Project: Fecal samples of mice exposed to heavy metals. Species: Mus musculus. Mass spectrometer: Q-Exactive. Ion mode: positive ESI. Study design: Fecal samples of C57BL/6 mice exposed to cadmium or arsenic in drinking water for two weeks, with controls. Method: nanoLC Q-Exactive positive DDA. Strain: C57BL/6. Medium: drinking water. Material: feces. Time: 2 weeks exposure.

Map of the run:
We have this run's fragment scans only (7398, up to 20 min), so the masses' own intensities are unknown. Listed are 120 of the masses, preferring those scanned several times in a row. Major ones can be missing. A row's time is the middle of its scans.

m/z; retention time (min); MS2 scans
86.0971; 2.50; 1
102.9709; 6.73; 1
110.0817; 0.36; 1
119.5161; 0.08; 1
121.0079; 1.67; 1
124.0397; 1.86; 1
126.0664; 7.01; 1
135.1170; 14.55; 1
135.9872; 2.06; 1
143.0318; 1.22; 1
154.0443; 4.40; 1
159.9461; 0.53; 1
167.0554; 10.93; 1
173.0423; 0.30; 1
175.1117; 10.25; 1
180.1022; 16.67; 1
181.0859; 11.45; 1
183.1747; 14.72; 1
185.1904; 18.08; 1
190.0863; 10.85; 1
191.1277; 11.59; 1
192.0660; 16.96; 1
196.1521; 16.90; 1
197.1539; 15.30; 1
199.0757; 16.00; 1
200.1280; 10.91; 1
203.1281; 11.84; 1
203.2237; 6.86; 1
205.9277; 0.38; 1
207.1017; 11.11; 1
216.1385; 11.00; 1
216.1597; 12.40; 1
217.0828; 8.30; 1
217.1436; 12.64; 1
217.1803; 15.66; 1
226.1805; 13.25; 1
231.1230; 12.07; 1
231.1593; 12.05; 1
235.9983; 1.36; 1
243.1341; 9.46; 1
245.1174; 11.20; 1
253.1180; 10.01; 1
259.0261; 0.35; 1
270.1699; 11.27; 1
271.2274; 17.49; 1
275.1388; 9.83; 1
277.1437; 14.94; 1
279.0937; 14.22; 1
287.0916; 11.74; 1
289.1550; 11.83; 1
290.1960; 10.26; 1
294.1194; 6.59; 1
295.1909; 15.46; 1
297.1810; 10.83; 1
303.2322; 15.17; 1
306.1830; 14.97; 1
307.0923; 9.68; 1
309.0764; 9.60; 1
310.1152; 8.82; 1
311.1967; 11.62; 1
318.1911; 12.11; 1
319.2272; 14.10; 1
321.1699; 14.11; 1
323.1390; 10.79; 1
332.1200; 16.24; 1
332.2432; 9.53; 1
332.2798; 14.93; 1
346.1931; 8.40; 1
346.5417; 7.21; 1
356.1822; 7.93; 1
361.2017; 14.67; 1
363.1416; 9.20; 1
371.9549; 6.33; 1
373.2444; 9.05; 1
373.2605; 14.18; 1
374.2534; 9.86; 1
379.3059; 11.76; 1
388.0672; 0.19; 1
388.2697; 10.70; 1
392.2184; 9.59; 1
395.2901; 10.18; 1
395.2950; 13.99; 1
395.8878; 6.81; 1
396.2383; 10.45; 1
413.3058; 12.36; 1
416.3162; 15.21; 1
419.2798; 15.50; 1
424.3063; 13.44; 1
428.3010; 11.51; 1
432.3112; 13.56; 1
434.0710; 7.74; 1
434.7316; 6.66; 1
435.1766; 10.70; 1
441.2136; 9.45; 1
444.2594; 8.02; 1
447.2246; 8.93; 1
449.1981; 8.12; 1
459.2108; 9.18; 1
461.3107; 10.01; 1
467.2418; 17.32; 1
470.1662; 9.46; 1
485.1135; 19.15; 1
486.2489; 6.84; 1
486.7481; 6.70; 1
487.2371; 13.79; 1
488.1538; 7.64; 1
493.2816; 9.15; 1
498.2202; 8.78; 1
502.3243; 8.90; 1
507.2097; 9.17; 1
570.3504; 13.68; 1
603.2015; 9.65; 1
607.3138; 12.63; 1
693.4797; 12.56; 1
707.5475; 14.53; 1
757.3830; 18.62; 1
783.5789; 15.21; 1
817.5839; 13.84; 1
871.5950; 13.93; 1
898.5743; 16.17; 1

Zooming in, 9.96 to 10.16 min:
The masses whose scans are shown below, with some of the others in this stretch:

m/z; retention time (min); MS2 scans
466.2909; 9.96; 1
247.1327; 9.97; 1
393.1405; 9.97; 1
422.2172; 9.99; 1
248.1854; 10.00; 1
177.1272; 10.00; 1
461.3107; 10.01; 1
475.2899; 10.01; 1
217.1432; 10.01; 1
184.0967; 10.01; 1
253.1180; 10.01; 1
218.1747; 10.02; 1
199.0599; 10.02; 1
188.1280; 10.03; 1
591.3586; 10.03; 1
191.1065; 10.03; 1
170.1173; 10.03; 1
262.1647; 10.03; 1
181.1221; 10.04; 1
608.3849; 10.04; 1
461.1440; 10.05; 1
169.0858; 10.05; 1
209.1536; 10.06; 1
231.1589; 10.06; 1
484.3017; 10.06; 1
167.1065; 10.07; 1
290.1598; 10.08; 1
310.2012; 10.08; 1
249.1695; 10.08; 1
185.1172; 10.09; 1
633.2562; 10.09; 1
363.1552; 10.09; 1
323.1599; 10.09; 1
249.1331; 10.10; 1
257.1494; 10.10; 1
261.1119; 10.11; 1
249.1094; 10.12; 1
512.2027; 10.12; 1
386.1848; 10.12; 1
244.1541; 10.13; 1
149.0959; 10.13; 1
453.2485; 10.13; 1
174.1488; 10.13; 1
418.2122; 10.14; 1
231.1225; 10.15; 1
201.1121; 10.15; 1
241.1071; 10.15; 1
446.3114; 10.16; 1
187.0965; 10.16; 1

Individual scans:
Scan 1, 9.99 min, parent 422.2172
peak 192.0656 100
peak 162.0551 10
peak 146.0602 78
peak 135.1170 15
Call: Formula candidates: C22H32NO7+ 0.76. Assuming C22H32NO7+: peaks explained: 192.0656 C10H10NO3+, 162.0551 C9H8NO2+, 135.1170 C10H15+. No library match.

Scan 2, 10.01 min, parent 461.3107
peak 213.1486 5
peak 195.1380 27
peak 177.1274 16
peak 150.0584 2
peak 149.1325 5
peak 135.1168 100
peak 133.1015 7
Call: Tentative composition C24H45O8+.
Peaks:
  213.1486 = C12H21O3+
  195.1380 = C12H19O2+
  177.1274 = C12H17O+
  149.1325 = C11H17+
  135.1168 = C10H15+
  133.1015 = C10H13+

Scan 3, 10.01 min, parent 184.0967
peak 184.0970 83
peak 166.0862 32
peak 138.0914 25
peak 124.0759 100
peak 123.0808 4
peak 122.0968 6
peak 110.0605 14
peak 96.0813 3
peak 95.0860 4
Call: Ion formula C9H14NO3+; adduct and structure open.
Peaks:
  184.0970 = C9H14NO3+ (precursor)
  166.0862 = C9H12NO2+ (H2O lost)
  138.0914 = C8H12NO+ (CH2O2 lost)
  124.0759 = C7H10NO+ (C2H4O2 lost)
  123.0808 = C8H11O+ (CH3NO2 lost)
  122.0968 = C8H12N+ (CH2O3 lost)
  110.0605 = C6H8NO+ (C3H6O2 lost)
  95.0860 = C7H11+ (C2H3NO3 lost)

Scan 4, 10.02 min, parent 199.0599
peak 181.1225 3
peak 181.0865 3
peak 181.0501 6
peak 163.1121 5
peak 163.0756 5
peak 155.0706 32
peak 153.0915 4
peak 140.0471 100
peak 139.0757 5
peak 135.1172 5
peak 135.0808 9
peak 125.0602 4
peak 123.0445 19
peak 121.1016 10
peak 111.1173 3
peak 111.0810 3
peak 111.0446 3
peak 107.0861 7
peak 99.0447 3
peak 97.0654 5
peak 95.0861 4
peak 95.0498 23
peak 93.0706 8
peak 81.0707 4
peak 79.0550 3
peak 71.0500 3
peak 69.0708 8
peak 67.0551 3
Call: Formula C9H10O5, ion [M+H]+. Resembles Syringic acid (COc1cc(C(=O)O)cc(OC)c1O) but not peak for peak; possibly an isomer. (Benzene and substituted derivatives).
Peaks:
  181.0501 = C9H9O4+ (H2O lost)
  155.0706 = C8H11O3+ (CO2 lost)
  140.0471 = C7H8O3+•
  123.0445 = C7H7O2+ (C2H4O3 lost)
  95.0498 = C6H7O+
  79.0550 = C6H7+
  67.0551 = C5H7+

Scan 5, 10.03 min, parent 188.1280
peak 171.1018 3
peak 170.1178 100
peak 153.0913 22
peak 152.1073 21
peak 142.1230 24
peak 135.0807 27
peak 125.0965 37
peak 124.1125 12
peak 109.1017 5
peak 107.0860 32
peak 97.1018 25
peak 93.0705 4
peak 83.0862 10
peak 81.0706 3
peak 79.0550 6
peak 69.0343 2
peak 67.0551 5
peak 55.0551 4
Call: [M+H]+ of C9H17NO3; best candidate, uncertain: 9-amino-9-oxononanoic acid, NC(=O)CCCCCCCC(=O)O. Likely class: Fatty Acyls.
Ranked candidates for C9H17NO3 [M+H]+:
  9-amino-9-oxononanoic acid, NC(=O)CCCCCCCC(=O)O: 53%
  8-amino-7-oxononanoic acid, CC(N)C(=O)CCCCCC(=O)O: 7%
  8-amino-2-methyl-8-oxooctanoic acid, CC(CCCCCC(N)=O)C(=O)O: 5%
  something else: 35%
Peaks:
  170.1178 = C9H16NO2+ (H2O lost)
  153.0913 = C9H13O2+ (H2O + NH3 lost)
  152.1073 = C9H14NO+ (2 H2O lost)
  142.1230 = C8H16NO+ (CH2O2 lost)
  135.0807 = C9H11O+ (2 H2O + NH3 lost)
  125.0965 = C8H13O+ (CH5NO2 lost)
  124.1125 = C8H14N+ (CH2O2 + H2O lost)
  109.1017 = C8H13+ (CH5NO3 lost)
  107.0860 = C8H11+
  97.1018 = C7H13+ (C2H5NO3 lost)
  93.0705 = C7H9+
  83.0862 = C6H11+
  79.0550 = C6H7+
  67.0551 = C5H7+

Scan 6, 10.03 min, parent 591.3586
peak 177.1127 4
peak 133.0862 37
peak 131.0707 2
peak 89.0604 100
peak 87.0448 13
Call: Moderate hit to HO-PEG13-OH, OCCOCCOCCOCCOCCOCCOCCOCCOCCOCCOCCOCCOCCO; C26H54O14 as [M+H]+. The formula is firmer than the structure.
Peaks:
  177.1127 = C8H17O4+
  133.0862 = C6H13O3+
  131.0707 = C6H11O3+
  89.0604 = C4H9O2+
  87.0448 = C4H7O2+

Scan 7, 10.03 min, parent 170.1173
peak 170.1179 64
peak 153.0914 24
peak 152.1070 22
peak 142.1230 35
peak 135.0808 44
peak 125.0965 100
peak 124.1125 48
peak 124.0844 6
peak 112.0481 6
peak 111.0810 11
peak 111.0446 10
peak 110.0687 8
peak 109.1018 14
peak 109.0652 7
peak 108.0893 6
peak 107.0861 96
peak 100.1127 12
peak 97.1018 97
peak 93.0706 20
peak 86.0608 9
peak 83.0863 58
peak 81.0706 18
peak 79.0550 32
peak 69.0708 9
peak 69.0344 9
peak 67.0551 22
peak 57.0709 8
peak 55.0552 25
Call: Elutes with scan 5, and together they fit one molecule, C9H17NO3, as [M+H]+ there and [M+H-H2O]+ here. So this ion is probably C9H16NO2+.
Peaks:
  170.1179 = C9H16NO2+ (precursor)
  153.0914 = C9H13O2+ (NH3 lost)
  152.1070 = C9H14NO+ (H2O lost)
  142.1230 = C8H16NO+ (CO lost)
  135.0808 = C9H11O+ (H2O + NH3 lost)
  125.0965 = C8H13O+ (CH3NO lost)
  124.1125 = C8H14N+ (CH2O2 lost)
  111.0810 = C7H11O+ (C2H5NO lost)
  111.0446 = C6H7O2+ (C3H9N lost)
  109.1018 = C8H13+ (CH3NO2 lost)
  109.0652 = C7H9O+ (C2H7NO lost)
  107.0861 = C8H11+ (CH5NO2 lost)
  100.1127 = C6H14N+ (C3H2O2 lost)
  97.1018 = C7H13+ (C2H3NO2 lost)
  93.0706 = C7H9+ (C2H7NO2 lost)
  86.0608 = C4H8NO+ (C5H8O lost)
  83.0863 = C6H11+ (C3H5NO2 lost)
  81.0706 = C6H9+ (C3H7NO2 lost)
  79.0550 = C6H7+ (C3H9NO2 lost)
  69.0708 = C5H9+
  69.0344 = C4H5O+
  67.0551 = C5H7+
  57.0709 = C4H9+
  55.0552 = C4H7+

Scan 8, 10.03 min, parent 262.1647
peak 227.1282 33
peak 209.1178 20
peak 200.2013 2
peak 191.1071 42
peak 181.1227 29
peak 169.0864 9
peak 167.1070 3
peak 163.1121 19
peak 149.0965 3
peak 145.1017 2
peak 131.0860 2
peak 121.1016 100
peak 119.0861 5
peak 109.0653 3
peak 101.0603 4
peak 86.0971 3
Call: Likely formula C12H20O5 ([M+NH4]+, ion C12H24NO5+).
Peaks:
  227.1282 = C12H19O4+ (H2O + NH3 lost)
  209.1178 = C12H17O3+ (2 H2O + NH3 lost)
  191.1071 = C12H15O2+
  181.1227 = C11H17O2+
  169.0864 = C9H13O3+
  163.1121 = C11H15O+
  121.1016 = C9H13+
  119.0861 = C9H11+

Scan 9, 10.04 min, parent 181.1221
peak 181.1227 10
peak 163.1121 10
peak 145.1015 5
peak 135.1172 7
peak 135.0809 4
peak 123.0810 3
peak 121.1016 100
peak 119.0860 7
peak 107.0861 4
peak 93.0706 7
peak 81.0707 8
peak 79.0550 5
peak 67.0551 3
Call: Ion formula C11H17O2+; adduct and structure open.
Peaks:
  181.1227 = C11H17O2+ (precursor)
  163.1121 = C11H15O+ (H2O lost)
  145.1015 = C11H13+ (2 H2O lost)
  135.1172 = C10H15+ (CH2O2 lost)
  121.1016 = C9H13+ (C2H4O2 lost)
  119.0860 = C9H11+ (C2H6O2 lost)
  107.0861 = C8H11+ (C3H6O2 lost)
  93.0706 = C7H9+ (C4H8O2 lost)
  81.0707 = C6H9+
  79.0550 = C6H7+

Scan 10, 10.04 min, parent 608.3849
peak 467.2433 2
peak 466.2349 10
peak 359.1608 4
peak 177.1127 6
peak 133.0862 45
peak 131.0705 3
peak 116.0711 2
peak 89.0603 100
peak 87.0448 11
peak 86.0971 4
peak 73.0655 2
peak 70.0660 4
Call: Comes out with scan 6, and together they fit one molecule, C26H54O14, as [M+H]+ there and [M+NH4]+ here. [M+NH4]+ of C26H54O14: HO-PEG13-OH, OCCOCCOCCOCCOCCOCCOCCOCCOCCOCCOCCOCCOCCO. Likely class: Organooxygen compounds.
Ranked candidates for C26H54O14 [M+NH4]+:
  HO-PEG13-OH, OCCOCCOCCOCCOCCOCCOCCOCCOCCOCCOCCOCCOCCO: 95%
  something else: 5%
Peaks:
  177.1127 = C8H17O4+ (*CCOCCOCCOCCO)
  133.0862 = C6H13O3+ (*CCOCCOCCO)
  89.0603 = C4H9O2+ (*CCOCCO)
  87.0448 = C4H7O2+

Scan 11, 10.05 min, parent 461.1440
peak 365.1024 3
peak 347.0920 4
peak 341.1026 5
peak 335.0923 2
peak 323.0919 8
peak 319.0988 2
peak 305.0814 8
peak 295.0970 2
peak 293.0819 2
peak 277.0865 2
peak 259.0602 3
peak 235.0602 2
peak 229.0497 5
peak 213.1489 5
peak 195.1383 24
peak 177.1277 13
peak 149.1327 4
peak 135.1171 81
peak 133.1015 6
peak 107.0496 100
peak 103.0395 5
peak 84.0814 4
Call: Formula candidates: C23H25O10+ 0.86. The first would be C23H24O10 as [M+H]+. Assuming C23H25O10+: peaks explained: 341.1026 C19H17O6+, 323.0919 C19H15O5+, 229.0497 C13H9O4+, 195.1383 C12H19O2+, 177.1277 C12H17O+, 135.1171 C10H15+, 133.1015 C10H13+, 107.0496 C7H7O+, 103.0395 C4H7O3+. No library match.

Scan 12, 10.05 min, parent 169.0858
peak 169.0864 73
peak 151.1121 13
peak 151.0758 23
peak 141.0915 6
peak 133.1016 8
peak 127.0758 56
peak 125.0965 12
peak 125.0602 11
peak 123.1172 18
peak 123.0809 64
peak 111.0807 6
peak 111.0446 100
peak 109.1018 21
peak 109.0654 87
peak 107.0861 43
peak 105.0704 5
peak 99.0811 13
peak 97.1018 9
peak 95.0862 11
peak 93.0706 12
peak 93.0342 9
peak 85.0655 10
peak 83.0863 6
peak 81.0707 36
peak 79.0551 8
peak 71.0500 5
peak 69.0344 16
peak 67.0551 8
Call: Ion formula C9H13O3+; adduct and structure open.
Peaks:
  169.0864 = C9H13O3+ (precursor)
  151.0758 = C9H11O2+ (H2O lost)
  141.0915 = C8H13O2+ (CO lost)
  127.0758 = C7H11O2+ (C2H2O lost)
  125.0965 = C8H13O+ (CO2 lost)
  125.0602 = C7H9O2+ (C2H4O lost)
  123.0809 = C8H11O+ (CH2O2 lost)
  111.0807 = C7H11O+ (C2H2O2 lost)
  111.0446 = C6H7O2+ (C3H6O lost)
  109.0654 = C7H9O+ (C2H4O2 lost)
  107.0861 = C8H11+ (CH2O3 lost)
  105.0704 = C8H9+ (CH2O2 + H2O lost)
  99.0811 = C6H11O+ (C3H2O2 lost)
  97.1018 = C7H13+ (C2O3 lost)
  95.0862 = C7H11+ (C2H2O3 lost)
  93.0706 = C7H9+ (C2H4O3 lost)
  93.0342 = C6H5O+ (C3H8O2 lost)
  85.0655 = C5H9O+ (C4H4O2 lost)
  83.0863 = C6H11+ (C3H2O3 lost)
  81.0707 = C6H9+ (C3H4O3 lost)
  79.0551 = C6H7+ (C3H6O3 lost)
  71.0500 = C4H7O+ (C5H6O2 lost)
  69.0344 = C4H5O+
  67.0551 = C5H7+

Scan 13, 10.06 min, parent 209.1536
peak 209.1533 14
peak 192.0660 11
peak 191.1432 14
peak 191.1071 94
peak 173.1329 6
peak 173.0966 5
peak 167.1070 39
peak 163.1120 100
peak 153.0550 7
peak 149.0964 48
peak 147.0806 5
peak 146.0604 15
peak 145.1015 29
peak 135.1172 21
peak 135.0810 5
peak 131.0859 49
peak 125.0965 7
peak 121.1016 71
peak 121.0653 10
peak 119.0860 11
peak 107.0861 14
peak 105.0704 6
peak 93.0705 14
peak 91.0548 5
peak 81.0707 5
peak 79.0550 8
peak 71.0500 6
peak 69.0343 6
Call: Ion formula C13H21O2+; adduct and structure open.
Peaks:
  209.1533 = C13H21O2+ (precursor)
  191.1432 = C13H19O+ (H2O lost)
  173.1329 = C13H17+ (2 H2O lost)
  167.1070 = C10H15O2+ (C3H6 lost)
  163.1120 = C11H15O+ (C2H6O lost)
  149.0964 = C10H13O+ (C3H8O lost)
  147.0806 = C10H11O+
  145.1015 = C11H13+
  135.1172 = C10H15+ (C3H6O2 lost)
  135.0810 = C9H11O+ (C4H10O lost)
  131.0859 = C10H11+
  125.0965 = C8H13O+ (C5H8O lost)
  121.1016 = C9H13+ (C4H8O2 lost)
  121.0653 = C8H9O+ (C5H12O lost)
  119.0860 = C9H11+ (C4H10O2 lost)
  107.0861 = C8H11+
  105.0704 = C8H9+
  93.0705 = C7H9+
  91.0548 = C7H7+
  81.0707 = C6H9+
  79.0550 = C6H7+
  71.0500 = C4H7O+
  69.0343 = C4H5O+

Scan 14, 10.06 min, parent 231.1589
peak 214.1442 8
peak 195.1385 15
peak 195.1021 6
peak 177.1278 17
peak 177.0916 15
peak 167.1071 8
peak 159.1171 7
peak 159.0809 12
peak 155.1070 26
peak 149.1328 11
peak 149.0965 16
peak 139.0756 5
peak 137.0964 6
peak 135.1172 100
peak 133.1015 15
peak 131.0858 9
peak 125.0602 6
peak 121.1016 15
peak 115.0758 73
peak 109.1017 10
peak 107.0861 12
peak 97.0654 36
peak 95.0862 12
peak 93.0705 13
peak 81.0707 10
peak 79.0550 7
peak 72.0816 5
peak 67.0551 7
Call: Likely formula C12H22O4 ([M+H]+, ion C12H23O4+).
Peaks:
  195.1385 = C12H19O2+ (2 H2O lost)
  177.1278 = C12H17O+ (3 H2O lost)
  167.1071 = C10H15O2+
  159.1171 = C12H15+
  155.1070 = C9H15O2+ (C3H8O2 lost)
  149.1328 = C11H17+
  149.0965 = C10H13O+
  137.0964 = C9H13O+
  135.1172 = C10H15+
  133.1015 = C10H13+
  131.0858 = C10H11+
  125.0602 = C7H9O2+
  121.1016 = C9H13+
  115.0758 = C6H11O2+
  109.1017 = C8H13+
  107.0861 = C8H11+
  97.0654 = C6H9O+
  95.0862 = C7H11+
  93.0705 = C7H9+
  81.0707 = C6H9+
  79.0550 = C6H7+
  67.0551 = C5H7+

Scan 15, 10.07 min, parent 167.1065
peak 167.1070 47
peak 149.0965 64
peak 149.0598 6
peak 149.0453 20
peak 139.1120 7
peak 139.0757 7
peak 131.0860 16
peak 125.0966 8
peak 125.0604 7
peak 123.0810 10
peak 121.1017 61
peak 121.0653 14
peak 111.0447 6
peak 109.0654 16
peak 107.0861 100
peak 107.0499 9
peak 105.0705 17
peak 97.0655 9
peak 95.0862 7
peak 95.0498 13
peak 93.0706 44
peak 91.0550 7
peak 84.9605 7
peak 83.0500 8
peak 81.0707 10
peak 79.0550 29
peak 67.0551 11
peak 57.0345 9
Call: Ion formula C10H15O2+; adduct and structure open.
Peaks:
  167.1070 = C10H15O2+ (precursor)
  149.0965 = C10H13O+ (H2O lost)
  139.1120 = C9H15O+ (CO lost)
  139.0757 = C8H11O2+ (C2H4 lost)
  131.0860 = C10H11+ (2 H2O lost)
  125.0966 = C8H13O+ (C2H2O lost)
  125.0604 = C7H9O2+ (C3H6 lost)
  123.0810 = C8H11O+ (C2H4O lost)
  121.1017 = C9H13+ (CH2O2 lost)
  121.0653 = C8H9O+ (C2H6O lost)
  111.0447 = C6H7O2+ (C4H8 lost)
  109.0654 = C7H9O+ (C3H6O lost)
  107.0861 = C8H11+ (C2H4O2 lost)
  107.0499 = C7H7O+ (C3H8O lost)
  105.0705 = C8H9+ (C2H6O2 lost)
  97.0655 = C6H9O+ (C4H6O lost)
  95.0862 = C7H11+ (C3H4O2 lost)
  95.0498 = C6H7O+ (C4H8O lost)
  93.0706 = C7H9+ (C3H6O2 lost)
  91.0550 = C7H7+ (C3H8O2 lost)
  83.0500 = C5H7O+ (C5H8O lost)
  81.0707 = C6H9+ (C4H6O2 lost)
  79.0550 = C6H7+ (C4H8O2 lost)
  67.0551 = C5H7+
  57.0345 = C3H5O+

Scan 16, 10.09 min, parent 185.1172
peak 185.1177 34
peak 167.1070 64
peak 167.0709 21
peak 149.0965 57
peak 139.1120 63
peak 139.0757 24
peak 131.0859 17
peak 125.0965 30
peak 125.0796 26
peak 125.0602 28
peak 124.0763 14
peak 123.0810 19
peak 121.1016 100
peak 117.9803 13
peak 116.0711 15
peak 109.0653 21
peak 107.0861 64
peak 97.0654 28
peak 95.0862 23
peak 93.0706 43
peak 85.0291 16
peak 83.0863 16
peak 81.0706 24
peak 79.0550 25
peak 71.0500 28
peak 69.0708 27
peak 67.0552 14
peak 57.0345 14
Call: Ion formula C10H17O3+; adduct and structure open.
Peaks:
  185.1177 = C10H17O3+ (precursor)
  167.1070 = C10H15O2+ (H2O lost)
  149.0965 = C10H13O+ (2 H2O lost)
  139.1120 = C9H15O+ (CH2O2 lost)
  139.0757 = C8H11O2+ (C2H6O lost)
  131.0859 = C10H11+ (3 H2O lost)
  125.0965 = C8H13O+ (C2H4O2 lost)
  125.0602 = C7H9O2+ (C3H8O lost)
  123.0810 = C8H11O+ (C2H6O2 lost)
  121.1016 = C9H13+ (CH2O2 + H2O lost)
  109.0653 = C7H9O+ (C3H8O2 lost)
  107.0861 = C8H11+ (C2H6O3 lost)
  97.0654 = C6H9O+ (C4H8O2 lost)
  95.0862 = C7H11+ (C3H6O3 lost)
  93.0706 = C7H9+ (C3H8O3 lost)
  85.0291 = C4H5O2+
  83.0863 = C6H11+
  81.0706 = C6H9+
  79.0550 = C6H7+
  71.0500 = C4H7O+
  69.0708 = C5H9+
  67.0552 = C5H7+
  57.0345 = C3H5O+

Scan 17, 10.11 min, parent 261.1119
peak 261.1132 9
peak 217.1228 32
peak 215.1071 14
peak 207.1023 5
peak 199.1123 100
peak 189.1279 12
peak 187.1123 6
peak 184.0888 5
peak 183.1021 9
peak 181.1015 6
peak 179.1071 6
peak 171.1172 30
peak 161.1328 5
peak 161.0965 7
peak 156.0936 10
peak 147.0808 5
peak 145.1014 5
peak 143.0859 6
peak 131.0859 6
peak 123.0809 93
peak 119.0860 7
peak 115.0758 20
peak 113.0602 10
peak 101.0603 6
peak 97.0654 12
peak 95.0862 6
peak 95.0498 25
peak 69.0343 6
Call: Tentative composition C15H17O4+. Another ion of the same compound would help confirm this.
Peaks:
  261.1132 = C15H17O4+ (precursor)
  217.1228 = C14H17O2+ (CO2 lost)
  215.1071 = C14H15O2+ (CH2O2 lost)
  207.1023 = C12H15O3+ (C3H2O lost)
  199.1123 = C14H15O+ (CH2O3 lost)
  189.1279 = C13H17O+ (C2O3 lost)
  187.1123 = C13H15O+ (C2H2O3 lost)
  181.1015 = C14H13+ (CH4O4 lost)
  179.1071 = C11H15O2+ (C4H2O2 lost)
  171.1172 = C13H15+ (C2H2O4 lost)
  161.1328 = C12H17+ (C3O4 lost)
  161.0965 = C11H13O+
  156.0936 = C12H12+•
  147.0808 = C10H11O+
  145.1014 = C11H13+
  143.0859 = C11H11+
  131.0859 = C10H11+
  123.0809 = C8H11O+
  119.0860 = C9H11+
  115.0758 = C6H11O2+
  113.0602 = C6H9O2+
  101.0603 = C5H9O2+
  97.0654 = C6H9O+
  95.0862 = C7H11+
  95.0498 = C6H7O+
  69.0343 = C4H5O+

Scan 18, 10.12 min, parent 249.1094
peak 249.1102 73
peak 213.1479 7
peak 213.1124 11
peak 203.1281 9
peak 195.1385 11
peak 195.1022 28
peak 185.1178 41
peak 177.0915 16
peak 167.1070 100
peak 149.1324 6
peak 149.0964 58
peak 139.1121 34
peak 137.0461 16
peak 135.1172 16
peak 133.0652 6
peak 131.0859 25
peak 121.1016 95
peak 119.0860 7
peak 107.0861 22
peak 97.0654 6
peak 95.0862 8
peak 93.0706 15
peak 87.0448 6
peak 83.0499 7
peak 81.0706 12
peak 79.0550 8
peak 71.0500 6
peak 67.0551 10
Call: [M+Na]+ of C12H18O4; best candidate, uncertain: 12-hydroxyjasmonic acid, O=C(O)CC1CCC(=O)C1CC=CCCO. Another ion of the same compound would help confirm this.
Peaks:
  249.1102 = C12H18NaO4+ (precursor)
  213.1124 = C11H17O4+ (CHNa lost)
  195.1022 = C11H15O3+ (CH3NaO lost)
  185.1178 = C10H17O3+ (C2HNaO lost)
  177.0915 = C11H13O2+
  167.1070 = C10H15O2+ (C2H3NaO2 lost)
  149.0964 = C10H13O+
  139.1121 = C9H15O+
  135.1172 = C10H15+
  133.0652 = C9H9O+
  131.0859 = C10H11+
  121.1016 = C9H13+
  119.0860 = C9H11+
  107.0861 = C8H11+
  97.0654 = C6H9O+
  95.0862 = C7H11+
  93.0706 = C7H9+
  87.0448 = C4H7O2+
  83.0499 = C5H7O+
  81.0706 = C6H9+
  79.0550 = C6H7+
  71.0500 = C4H7O+
  67.0551 = C5H7+

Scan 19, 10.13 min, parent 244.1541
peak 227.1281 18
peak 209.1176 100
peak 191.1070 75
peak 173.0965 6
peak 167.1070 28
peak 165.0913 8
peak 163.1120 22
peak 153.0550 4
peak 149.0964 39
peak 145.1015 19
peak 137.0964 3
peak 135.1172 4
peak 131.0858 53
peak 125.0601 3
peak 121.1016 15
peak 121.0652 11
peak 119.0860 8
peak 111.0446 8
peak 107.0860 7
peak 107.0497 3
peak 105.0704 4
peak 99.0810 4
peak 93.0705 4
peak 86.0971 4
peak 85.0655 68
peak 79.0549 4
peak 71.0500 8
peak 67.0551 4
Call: Comes out with scan 18, and together they fit one molecule, C12H18O4, as [M+Na]+ there and [M+NH4]+ here. So this ion is probably C12H22NO4+.
Peaks:
  227.1281 = C12H19O4+ (NH3 lost)
  209.1176 = C12H17O3+ (H2O + NH3 lost)
  191.1070 = C12H15O2+ (2 H2O + NH3 lost)
  173.0965 = C12H13O+
  167.1070 = C10H15O2+ (C2H7NO2 lost)
  165.0913 = C10H13O2+
  163.1120 = C11H15O+
  149.0964 = C10H13O+
  145.1015 = C11H13+
  131.0858 = C10H11+
  121.1016 = C9H13+
  121.0652 = C8H9O+
  119.0860 = C9H11+
  111.0446 = C6H7O2+
  107.0860 = C8H11+
  105.0704 = C8H9+
  85.0655 = C5H9O+
  71.0500 = C4H7O+
  67.0551 = C5H7+

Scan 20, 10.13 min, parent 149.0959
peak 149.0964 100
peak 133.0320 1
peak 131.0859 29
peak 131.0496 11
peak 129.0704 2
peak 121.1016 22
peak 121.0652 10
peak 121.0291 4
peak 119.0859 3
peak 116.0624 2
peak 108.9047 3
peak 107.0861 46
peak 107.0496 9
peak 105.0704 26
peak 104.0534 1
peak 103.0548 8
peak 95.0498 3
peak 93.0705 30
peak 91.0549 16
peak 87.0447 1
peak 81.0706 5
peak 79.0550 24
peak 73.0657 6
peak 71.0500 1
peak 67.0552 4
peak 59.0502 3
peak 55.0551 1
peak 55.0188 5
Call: Ion formula C10H13O+; adduct and structure open. May be an in-source fragment.
Peaks:
  149.0964 = C10H13O+ (precursor)
  131.0859 = C10H11+ (H2O lost)
  121.1016 = C9H13+ (CO lost)
  121.0652 = C8H9O+ (C2H4 lost)
  119.0859 = C9H11+ (CH2O lost)
  107.0861 = C8H11+ (C2H2O lost)
  107.0496 = C7H7O+ (C3H6 lost)
  105.0704 = C8H9+ (C2H4O lost)
  103.0548 = C8H7+ (C2H6O lost)
  95.0498 = C6H7O+ (C4H6 lost)
  93.0705 = C7H9+ (C3H4O lost)
  91.0549 = C7H7+ (C3H6O lost)
  81.0706 = C6H9+ (C4H4O lost)
  79.0550 = C6H7+ (C4H6O lost)
  73.0657 = C4H9O+ (C6H4 lost)
  67.0552 = C5H7+ (C5H6O lost)
  59.0502 = C3H7O+ (C7H6 lost)
  55.0188 = C3H3O+ (C7H10 lost)

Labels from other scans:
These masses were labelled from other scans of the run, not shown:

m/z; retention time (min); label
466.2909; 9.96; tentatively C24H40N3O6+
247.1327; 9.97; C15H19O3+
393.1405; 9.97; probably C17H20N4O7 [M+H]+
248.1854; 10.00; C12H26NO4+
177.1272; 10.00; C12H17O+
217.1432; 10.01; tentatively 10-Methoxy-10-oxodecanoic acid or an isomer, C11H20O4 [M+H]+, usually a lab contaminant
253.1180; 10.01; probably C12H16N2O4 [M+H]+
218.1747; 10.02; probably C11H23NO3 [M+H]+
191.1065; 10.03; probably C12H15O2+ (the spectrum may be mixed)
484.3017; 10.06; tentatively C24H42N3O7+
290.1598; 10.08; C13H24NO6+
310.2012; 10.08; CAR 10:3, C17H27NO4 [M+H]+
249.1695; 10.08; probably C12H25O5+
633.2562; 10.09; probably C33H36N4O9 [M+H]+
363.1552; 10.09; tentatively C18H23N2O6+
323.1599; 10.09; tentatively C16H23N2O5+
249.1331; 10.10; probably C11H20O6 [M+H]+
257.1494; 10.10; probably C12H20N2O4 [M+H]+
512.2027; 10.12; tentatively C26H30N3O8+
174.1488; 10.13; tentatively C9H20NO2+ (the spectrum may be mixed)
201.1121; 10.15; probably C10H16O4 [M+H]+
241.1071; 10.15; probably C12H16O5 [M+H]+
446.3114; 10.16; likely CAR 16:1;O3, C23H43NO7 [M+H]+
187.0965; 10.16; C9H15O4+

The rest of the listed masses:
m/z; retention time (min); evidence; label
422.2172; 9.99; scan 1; unknown
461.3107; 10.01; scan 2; tentatively C24H45O8+
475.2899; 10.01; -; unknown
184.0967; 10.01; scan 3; C9H14NO3+
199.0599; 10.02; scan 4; tentatively Syringic acid or an isomer, C9H10O5 [M+H]+
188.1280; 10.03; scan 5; tentatively 9-amino-9-oxononanoic acid, C9H17NO3 [M+H]+
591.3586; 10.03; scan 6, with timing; probably [M+H]+ of the molecule that gives 608.3849 (HO-PEG13-OH), usually a lab contaminant
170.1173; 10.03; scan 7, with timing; probably [M+H-H2O]+ of the molecule that gives 188.1280 (tentatively 9-amino-9-oxononanoic acid)
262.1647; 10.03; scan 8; probably C12H20O5 [M+NH4]+
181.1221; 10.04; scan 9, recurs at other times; C11H17O2+ (perhaps background, or a peak's tail)
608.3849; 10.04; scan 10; HO-PEG13-OH, C26H54O14 [M+NH4]+, usually a lab contaminant
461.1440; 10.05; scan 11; unknown
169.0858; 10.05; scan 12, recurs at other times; C9H13O3+ (perhaps background, or a peak's tail)
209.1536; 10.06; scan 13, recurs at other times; C13H21O2+ (perhaps background, or a peak's tail)
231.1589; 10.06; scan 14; probably C12H22O4 [M+H]+
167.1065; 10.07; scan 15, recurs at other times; C10H15O2+ (perhaps background, or a peak's tail)
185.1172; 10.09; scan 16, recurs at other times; C10H17O3+ (perhaps background, or a peak's tail)
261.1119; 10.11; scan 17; tentatively C15H17O4+
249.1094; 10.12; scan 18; tentatively 12-hydroxyjasmonic acid, C12H18O4 [M+Na]+
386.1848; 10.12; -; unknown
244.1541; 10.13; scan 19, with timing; probably [M+NH4]+ of the molecule that gives 249.1094 (tentatively 12-hydroxyjasmonic acid)
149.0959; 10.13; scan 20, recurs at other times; C10H13O+ (perhaps background, or a peak's tail)
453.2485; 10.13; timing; probably [2M+H]+ of the molecule that gives 249.1094 (tentatively 12-hydroxyjasmonic acid)
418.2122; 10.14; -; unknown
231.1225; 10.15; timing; probably [M+H-H2O]+ of the molecule that gives 249.1331 (C11H20O6)

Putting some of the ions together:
- At 10.03 min, 2 masses probably come from one molecule, tentatively 9-amino-9-oxononanoic acid (C9H17NO3): 188.1280 [M+H]+ and 170.1173 [M+H-H2O]+.
- At 10.04 min, 2 masses probably come from one molecule, HO-PEG13-OH (C26H54O14), usually a lab contaminant: 608.3849 [M+NH4]+ and 591.3586 [M+H]+.
- At 10.10 min, 2 masses probably come from one molecule, C11H20O6: 249.1331 [M+H]+ and 231.1225 [M+H-H2O]+.
- At 10.12 min, 3 masses probably come from one molecule, tentatively 12-hydroxyjasmonic acid (C12H18O4): 249.1094 [M+Na]+, 244.1541 [M+NH4]+ and 453.2485 [2M+H]+.